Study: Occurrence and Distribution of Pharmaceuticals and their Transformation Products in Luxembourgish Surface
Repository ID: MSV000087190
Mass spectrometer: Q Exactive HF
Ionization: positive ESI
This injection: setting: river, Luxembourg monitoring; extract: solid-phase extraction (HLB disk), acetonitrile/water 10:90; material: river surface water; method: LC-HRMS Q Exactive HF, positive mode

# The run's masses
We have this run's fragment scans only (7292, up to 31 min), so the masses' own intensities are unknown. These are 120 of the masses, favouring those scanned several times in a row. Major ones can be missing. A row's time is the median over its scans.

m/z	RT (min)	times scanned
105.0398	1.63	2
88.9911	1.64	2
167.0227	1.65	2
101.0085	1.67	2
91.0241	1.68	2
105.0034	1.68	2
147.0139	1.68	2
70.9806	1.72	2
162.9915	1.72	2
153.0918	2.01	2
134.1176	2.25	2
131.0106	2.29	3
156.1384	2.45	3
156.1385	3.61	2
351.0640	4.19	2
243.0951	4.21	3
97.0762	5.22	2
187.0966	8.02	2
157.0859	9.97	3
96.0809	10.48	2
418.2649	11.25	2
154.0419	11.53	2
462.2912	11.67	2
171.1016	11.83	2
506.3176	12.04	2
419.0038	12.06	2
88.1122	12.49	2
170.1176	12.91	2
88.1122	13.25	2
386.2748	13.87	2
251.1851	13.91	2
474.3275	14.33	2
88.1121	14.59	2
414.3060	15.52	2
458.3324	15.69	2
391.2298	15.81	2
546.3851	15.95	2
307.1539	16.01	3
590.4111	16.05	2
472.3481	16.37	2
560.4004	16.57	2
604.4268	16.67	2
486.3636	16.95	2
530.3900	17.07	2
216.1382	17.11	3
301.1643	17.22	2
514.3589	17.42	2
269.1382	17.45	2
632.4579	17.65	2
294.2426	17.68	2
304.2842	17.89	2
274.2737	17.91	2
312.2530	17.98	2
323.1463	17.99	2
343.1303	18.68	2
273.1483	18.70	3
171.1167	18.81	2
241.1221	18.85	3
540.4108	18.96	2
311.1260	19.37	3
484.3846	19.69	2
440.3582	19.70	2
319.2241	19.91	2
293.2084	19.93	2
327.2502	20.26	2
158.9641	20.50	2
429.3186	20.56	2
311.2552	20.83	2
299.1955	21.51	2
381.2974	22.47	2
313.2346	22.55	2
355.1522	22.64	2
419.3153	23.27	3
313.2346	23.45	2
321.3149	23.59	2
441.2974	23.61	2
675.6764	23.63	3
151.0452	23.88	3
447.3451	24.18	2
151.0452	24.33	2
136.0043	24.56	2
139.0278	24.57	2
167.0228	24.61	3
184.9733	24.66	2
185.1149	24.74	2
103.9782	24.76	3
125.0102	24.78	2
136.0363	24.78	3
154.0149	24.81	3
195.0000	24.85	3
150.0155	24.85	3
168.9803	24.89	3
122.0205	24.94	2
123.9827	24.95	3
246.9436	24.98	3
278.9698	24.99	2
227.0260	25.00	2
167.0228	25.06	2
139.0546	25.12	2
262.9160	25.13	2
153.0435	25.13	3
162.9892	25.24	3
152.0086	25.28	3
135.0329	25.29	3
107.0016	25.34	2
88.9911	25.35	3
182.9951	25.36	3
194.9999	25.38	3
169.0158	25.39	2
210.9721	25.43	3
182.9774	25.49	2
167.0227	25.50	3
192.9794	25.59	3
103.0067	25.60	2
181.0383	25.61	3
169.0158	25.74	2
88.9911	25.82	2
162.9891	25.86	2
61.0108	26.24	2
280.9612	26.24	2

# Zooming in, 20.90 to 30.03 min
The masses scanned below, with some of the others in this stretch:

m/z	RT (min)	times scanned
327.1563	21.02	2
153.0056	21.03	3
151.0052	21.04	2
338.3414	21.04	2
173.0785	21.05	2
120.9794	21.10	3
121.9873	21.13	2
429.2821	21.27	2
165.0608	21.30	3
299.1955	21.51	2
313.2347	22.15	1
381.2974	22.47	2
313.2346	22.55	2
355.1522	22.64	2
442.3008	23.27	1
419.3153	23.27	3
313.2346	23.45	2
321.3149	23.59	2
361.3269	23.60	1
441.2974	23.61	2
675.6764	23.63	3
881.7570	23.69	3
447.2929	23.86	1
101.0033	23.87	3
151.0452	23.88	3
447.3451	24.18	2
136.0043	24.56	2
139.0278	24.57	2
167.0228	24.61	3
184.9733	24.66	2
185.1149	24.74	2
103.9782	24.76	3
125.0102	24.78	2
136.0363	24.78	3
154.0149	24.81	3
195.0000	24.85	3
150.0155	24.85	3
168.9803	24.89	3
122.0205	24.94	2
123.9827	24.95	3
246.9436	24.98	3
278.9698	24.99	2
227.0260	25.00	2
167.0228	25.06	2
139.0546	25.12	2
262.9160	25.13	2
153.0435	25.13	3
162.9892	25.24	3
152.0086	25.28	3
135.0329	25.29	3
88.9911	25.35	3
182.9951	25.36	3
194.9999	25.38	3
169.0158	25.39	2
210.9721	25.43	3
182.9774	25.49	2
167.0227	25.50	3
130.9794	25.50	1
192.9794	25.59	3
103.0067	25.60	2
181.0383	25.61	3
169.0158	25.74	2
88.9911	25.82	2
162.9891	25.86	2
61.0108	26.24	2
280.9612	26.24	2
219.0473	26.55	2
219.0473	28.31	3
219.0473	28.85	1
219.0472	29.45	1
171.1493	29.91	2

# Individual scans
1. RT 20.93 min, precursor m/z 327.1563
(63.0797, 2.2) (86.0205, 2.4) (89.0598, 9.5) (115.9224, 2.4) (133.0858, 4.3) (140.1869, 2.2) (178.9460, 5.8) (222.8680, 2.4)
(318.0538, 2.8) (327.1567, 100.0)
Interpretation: Ion formula probably C18H24NaO4+.

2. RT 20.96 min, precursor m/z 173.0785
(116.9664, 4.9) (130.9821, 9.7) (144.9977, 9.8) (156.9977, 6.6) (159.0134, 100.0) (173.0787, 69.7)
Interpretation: Ion formula probably C6H14NaO4+. Another ion of the same compound would help confirm this. Much of the strong signal is not assigned to this ion.

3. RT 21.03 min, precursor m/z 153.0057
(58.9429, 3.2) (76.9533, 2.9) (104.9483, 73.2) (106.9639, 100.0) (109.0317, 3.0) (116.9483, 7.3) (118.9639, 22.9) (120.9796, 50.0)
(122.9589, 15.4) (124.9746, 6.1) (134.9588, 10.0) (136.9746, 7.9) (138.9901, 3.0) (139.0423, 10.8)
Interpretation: Likely inorganic or metal-containing ion.

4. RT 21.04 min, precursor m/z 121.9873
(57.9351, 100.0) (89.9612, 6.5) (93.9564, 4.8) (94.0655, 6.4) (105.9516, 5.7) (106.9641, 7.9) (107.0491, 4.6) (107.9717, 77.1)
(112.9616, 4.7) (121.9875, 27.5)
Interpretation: Likely inorganic or metal-containing ion.

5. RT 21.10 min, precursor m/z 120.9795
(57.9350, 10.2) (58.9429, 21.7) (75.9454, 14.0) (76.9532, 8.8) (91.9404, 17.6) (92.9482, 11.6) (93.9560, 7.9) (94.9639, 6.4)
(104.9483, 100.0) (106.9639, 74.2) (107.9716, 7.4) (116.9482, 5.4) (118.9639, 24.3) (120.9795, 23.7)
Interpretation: Likely inorganic or metal-containing ion.

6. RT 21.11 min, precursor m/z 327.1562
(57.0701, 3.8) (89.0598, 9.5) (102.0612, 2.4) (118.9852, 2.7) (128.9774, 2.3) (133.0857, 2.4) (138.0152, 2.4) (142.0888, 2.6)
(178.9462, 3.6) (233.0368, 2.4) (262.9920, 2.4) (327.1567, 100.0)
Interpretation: Ion formula probably C18H24NaO4+.

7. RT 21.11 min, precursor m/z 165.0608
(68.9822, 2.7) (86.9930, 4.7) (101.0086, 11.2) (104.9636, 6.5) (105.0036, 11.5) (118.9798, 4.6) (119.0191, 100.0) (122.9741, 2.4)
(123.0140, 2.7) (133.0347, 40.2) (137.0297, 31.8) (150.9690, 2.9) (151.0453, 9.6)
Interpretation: Probably not a sample metabolite as such: magnesium adduct ion, MgC4H13O5+.

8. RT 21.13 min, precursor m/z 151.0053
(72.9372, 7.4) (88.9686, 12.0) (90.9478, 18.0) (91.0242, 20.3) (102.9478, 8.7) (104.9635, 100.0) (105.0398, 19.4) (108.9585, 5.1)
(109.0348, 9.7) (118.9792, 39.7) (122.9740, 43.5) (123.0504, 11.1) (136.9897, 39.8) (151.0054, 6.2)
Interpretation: Probably not a sample metabolite as such: iron adduct ion, FeC3H11O3+.

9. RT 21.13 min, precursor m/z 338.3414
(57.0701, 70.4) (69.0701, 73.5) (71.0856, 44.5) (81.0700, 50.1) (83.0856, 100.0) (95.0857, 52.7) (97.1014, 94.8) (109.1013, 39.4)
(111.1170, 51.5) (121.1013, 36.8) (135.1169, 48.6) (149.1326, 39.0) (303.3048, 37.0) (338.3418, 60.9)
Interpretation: Likely formula C22H43NO ([M+H]+, ion C22H44NO+).
Assigned peaks:
  m/z 338.3418 C22H44NO+ precursor
  m/z 303.3048 C22H39+ (H2O + NH3 lost)
  m/z 149.1326 C11H17+
  m/z 135.1169 C10H15+
  m/z 121.1013 C9H13+
  m/z 111.1170 C8H15+
  m/z 109.1013 C8H13+
  m/z 97.1014 C7H13+
  m/z 95.0857 C7H11+
  m/z 83.0856 C6H11+
  m/z 81.0700 C6H9+
  m/z 71.0856 C5H11+
  m/z 69.0701 C5H9+
  m/z 57.0701 C4H9+

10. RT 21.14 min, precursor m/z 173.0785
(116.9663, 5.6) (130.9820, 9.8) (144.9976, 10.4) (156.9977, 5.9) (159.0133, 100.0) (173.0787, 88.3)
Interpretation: Ion formula probably C6H14NaO4+. Another ion of the same compound would help confirm this.

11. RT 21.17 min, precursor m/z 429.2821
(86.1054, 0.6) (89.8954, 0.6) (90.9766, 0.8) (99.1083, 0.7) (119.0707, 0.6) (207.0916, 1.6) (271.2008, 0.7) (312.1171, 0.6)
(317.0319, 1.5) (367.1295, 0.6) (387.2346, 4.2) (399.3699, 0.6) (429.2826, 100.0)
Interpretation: Neutral losses: C3H6 to 387.2346. Small ions: 119.0707 C5H11O3+. No formula scored well. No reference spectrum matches.

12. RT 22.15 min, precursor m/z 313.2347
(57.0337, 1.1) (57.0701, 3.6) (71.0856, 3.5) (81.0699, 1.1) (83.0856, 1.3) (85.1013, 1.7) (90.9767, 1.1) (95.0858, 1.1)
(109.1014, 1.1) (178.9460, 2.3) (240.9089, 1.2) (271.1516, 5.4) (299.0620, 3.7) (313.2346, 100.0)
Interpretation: Small ions: 109.1014 C8H13+, 95.0858 C7H11+, 85.1013 C6H13+, 83.0856 C6H11+, 81.0699 C6H9+, 71.0856 C5H11+, 57.0701 C4H9+, 57.0337 C3H5O+. No formula scored well. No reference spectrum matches.

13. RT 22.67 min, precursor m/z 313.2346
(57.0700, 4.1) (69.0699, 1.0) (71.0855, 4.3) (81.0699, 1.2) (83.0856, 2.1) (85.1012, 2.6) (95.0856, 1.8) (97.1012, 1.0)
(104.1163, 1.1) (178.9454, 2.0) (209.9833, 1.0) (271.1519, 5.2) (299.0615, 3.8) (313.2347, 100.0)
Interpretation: Small ions: 97.1012 C7H13+, 95.0856 C7H11+, 85.1012 C6H13+, 83.0856 C6H11+, 81.0699 C6H9+, 71.0855 C5H11+, 69.0699 C5H9+, 57.0700 C4H9+. No formula scored well. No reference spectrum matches.

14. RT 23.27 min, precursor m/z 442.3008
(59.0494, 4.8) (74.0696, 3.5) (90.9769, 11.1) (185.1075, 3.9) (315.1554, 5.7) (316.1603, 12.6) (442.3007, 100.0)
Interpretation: Composition C26H42NaO4+; not identified further. What was isolated is the M+1 isotope of that ion.

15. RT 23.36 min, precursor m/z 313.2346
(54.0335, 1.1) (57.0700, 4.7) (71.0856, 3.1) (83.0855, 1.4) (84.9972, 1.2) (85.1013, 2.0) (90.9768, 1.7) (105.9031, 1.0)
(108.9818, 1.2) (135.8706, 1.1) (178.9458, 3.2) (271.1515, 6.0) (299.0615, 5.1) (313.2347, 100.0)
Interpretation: Small ions: 85.1013 C6H13+, 83.0855 C6H11+, 71.0856 C5H11+, 57.0700 C4H9+, 54.0335 C3H4N+. No formula scored well. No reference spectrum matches.

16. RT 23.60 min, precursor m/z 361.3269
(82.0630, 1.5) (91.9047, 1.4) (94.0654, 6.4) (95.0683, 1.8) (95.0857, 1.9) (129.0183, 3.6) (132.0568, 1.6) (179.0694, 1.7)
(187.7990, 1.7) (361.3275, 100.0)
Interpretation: Small ions: 95.0857 C7H11+, 94.0654 C6H8N+. No formula scored well. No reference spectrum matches.

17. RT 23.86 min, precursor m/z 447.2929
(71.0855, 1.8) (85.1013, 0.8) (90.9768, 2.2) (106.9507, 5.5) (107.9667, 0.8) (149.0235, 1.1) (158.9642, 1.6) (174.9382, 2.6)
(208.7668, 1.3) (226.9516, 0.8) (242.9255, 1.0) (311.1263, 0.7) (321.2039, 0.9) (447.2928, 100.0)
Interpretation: Small ions: 85.1013 C6H13+, 71.0855 C5H11+. No formula scored well. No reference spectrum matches.

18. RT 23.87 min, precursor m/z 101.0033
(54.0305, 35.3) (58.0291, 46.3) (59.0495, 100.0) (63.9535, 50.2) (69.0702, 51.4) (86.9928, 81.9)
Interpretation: Composition C2H6NaOS+; not identified further. Another ion of the same compound would help confirm this.

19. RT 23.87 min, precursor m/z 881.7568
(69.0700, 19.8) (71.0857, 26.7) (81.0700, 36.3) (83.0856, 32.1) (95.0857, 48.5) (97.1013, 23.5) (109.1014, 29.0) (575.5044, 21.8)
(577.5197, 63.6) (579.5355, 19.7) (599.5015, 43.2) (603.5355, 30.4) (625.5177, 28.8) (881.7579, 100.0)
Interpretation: Likely formula C55H102O6 ([M+Na]+, ion C55H102NaO6+).
Assigned peaks:
  m/z 881.7579 C55H102NaO6+ precursor
  m/z 625.5177 C39H70NaO4+
  m/z 109.1014 C8H13+
  m/z 97.1013 C7H13+
  m/z 95.0857 C7H11+
  m/z 83.0856 C6H11+
  m/z 81.0700 C6H9+
  m/z 71.0857 C5H11+
  m/z 69.0700 C5H9+

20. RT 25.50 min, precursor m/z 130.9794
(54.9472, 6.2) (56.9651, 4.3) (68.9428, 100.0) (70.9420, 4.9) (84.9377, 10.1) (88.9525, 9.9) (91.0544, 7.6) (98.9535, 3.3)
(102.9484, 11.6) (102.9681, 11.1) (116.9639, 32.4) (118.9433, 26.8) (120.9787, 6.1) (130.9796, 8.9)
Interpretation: Likely inorganic or metal-containing ion.

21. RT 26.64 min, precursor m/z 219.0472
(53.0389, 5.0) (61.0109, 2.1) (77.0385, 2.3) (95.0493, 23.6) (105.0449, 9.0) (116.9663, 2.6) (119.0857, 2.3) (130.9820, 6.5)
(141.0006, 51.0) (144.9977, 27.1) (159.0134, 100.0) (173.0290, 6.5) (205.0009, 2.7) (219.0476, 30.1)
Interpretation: Composition C12H11O2S+; not identified further.

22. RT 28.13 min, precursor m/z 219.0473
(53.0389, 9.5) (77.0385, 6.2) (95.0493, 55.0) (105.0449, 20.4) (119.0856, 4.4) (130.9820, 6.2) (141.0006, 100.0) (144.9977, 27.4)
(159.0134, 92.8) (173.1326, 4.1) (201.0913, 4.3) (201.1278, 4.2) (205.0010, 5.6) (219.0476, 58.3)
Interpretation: Likely Diphenylsulfone, O=S(=O)(c1ccccc1)c1ccccc1 or a close isomer (C12H10O2S, [M+H]+).
Structure candidates for C12H10O2S [M+H]+, most likely first:
  Diphenylsulfone, O=S(=O)(c1ccccc1)c1ccccc1: 0.44
  not listed: 0.56
Assigned peaks:
  m/z 219.0476 C12H11O2S+ precursor
  m/z 141.0006 C6H5O2S+ (C6H6 lost)
  m/z 119.0856 C9H11+ (C3O2S lost)
  m/z 95.0493 C6H7O+
  m/z 77.0385 C6H5+
  m/z 53.0389 C4H5+

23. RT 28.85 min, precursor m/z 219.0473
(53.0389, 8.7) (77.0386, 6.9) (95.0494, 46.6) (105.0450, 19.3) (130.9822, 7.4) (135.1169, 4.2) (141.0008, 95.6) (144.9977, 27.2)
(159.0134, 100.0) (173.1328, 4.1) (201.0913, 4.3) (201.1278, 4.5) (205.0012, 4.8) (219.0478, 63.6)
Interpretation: Composition C12H11O2S+; not identified further.

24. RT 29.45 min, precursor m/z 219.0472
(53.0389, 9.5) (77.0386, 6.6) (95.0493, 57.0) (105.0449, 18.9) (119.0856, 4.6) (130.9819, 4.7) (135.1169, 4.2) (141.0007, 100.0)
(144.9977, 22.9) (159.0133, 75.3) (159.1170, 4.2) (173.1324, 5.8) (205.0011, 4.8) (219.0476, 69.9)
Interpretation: Likely Diphenylsulfone, O=S(=O)(c1ccccc1)c1ccccc1 or a close isomer (C12H10O2S, [M+H]+).
Structure candidates for C12H10O2S [M+H]+, most likely first:
  Diphenylsulfone, O=S(=O)(c1ccccc1)c1ccccc1: 0.45
  not listed: 0.55
Assigned peaks:
  m/z 219.0476 C12H11O2S+ precursor
  m/z 141.0007 C6H5O2S+ (C6H6 lost)
  m/z 119.0856 C9H11+ (C3O2S lost)
  m/z 95.0493 C6H7O+
  m/z 77.0386 C6H5+
  m/z 53.0389 C4H5+

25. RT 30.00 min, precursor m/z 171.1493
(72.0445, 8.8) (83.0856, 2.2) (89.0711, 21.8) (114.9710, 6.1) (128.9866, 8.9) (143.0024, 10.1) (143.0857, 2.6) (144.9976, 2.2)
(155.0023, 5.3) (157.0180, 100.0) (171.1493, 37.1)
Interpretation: Ion formula probably C9H19N2O+. Much of the strong signal is not assigned to this ion.

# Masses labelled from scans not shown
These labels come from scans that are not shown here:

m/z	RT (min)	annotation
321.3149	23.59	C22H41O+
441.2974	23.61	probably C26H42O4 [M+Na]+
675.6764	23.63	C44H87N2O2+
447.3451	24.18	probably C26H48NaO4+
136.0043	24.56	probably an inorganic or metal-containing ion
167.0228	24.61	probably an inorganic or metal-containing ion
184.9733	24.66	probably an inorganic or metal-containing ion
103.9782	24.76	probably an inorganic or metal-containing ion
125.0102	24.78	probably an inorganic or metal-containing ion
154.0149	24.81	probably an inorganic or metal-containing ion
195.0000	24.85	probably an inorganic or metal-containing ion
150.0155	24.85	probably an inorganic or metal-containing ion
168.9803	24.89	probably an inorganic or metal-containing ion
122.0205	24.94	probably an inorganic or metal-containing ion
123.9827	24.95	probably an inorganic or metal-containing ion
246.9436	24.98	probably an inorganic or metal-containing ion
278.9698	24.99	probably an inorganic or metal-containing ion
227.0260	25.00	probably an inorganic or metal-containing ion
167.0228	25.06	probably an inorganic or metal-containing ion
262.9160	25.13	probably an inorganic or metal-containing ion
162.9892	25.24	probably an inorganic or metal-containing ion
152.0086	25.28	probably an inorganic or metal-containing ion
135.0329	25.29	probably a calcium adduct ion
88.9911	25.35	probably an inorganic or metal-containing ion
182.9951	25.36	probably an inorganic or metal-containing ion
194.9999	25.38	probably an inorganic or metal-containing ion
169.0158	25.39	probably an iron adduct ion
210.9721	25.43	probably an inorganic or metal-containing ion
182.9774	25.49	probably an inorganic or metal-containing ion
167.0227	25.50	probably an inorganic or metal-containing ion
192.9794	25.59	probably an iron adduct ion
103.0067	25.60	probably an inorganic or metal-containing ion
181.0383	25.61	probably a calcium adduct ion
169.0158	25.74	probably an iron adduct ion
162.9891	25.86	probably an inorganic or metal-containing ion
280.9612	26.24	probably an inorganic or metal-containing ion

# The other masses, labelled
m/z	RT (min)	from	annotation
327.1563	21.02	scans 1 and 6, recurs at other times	tentatively C18H24NaO4+ (perhaps background, or a peak's tail)
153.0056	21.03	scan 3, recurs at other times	probably an inorganic or metal-containing ion (perhaps background, or a peak's tail)
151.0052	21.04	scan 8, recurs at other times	probably an iron adduct ion (perhaps background, or a peak's tail)
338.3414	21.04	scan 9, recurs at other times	probably C22H43NO [M+H]+ (perhaps background, or a peak's tail)
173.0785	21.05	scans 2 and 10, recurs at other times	tentatively C6H14NaO4+ (the spectrum may be mixed) (perhaps background, or a peak's tail)
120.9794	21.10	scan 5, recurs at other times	probably an inorganic or metal-containing ion (perhaps background, or a peak's tail)
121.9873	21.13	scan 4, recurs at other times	probably an inorganic or metal-containing ion (perhaps background, or a peak's tail)
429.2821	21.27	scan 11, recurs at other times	unknown (perhaps background, or a peak's tail)
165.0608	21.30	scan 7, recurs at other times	probably a magnesium adduct ion (perhaps background, or a peak's tail)
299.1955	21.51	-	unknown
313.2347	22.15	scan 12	unknown
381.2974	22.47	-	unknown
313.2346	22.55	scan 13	unknown
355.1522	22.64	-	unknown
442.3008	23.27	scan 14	perhaps an isotope peak of C26H42NaO4+
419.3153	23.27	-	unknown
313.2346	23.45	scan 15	unknown
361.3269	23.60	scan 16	unknown
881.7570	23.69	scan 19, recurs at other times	probably C55H102O6 [M+Na]+ (perhaps background, or a peak's tail)
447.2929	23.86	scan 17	unknown
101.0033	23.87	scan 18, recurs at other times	probably C2H6NaOS+ (perhaps background, or a peak's tail)
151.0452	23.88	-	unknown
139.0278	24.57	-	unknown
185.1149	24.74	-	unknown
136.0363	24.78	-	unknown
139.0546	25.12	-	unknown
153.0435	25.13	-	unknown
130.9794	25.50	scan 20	probably an inorganic or metal-containing ion
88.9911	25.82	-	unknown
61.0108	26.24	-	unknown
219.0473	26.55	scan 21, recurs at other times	probably C12H11O2S+ (perhaps background, or a peak's tail)
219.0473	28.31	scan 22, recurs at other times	likely Diphenylsulfone or an isomer, C12H10O2S [M+H]+, usually a lab contaminant (perhaps background, or a peak's tail)
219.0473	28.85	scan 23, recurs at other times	probably C12H11O2S+ (perhaps background, or a peak's tail)
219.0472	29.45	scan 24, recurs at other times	likely Diphenylsulfone or an isomer, C12H10O2S [M+H]+, usually a lab contaminant (perhaps background, or a peak's tail)
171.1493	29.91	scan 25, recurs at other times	tentatively C9H19N2O+ (the spectrum may be mixed) (perhaps background, or a peak's tail)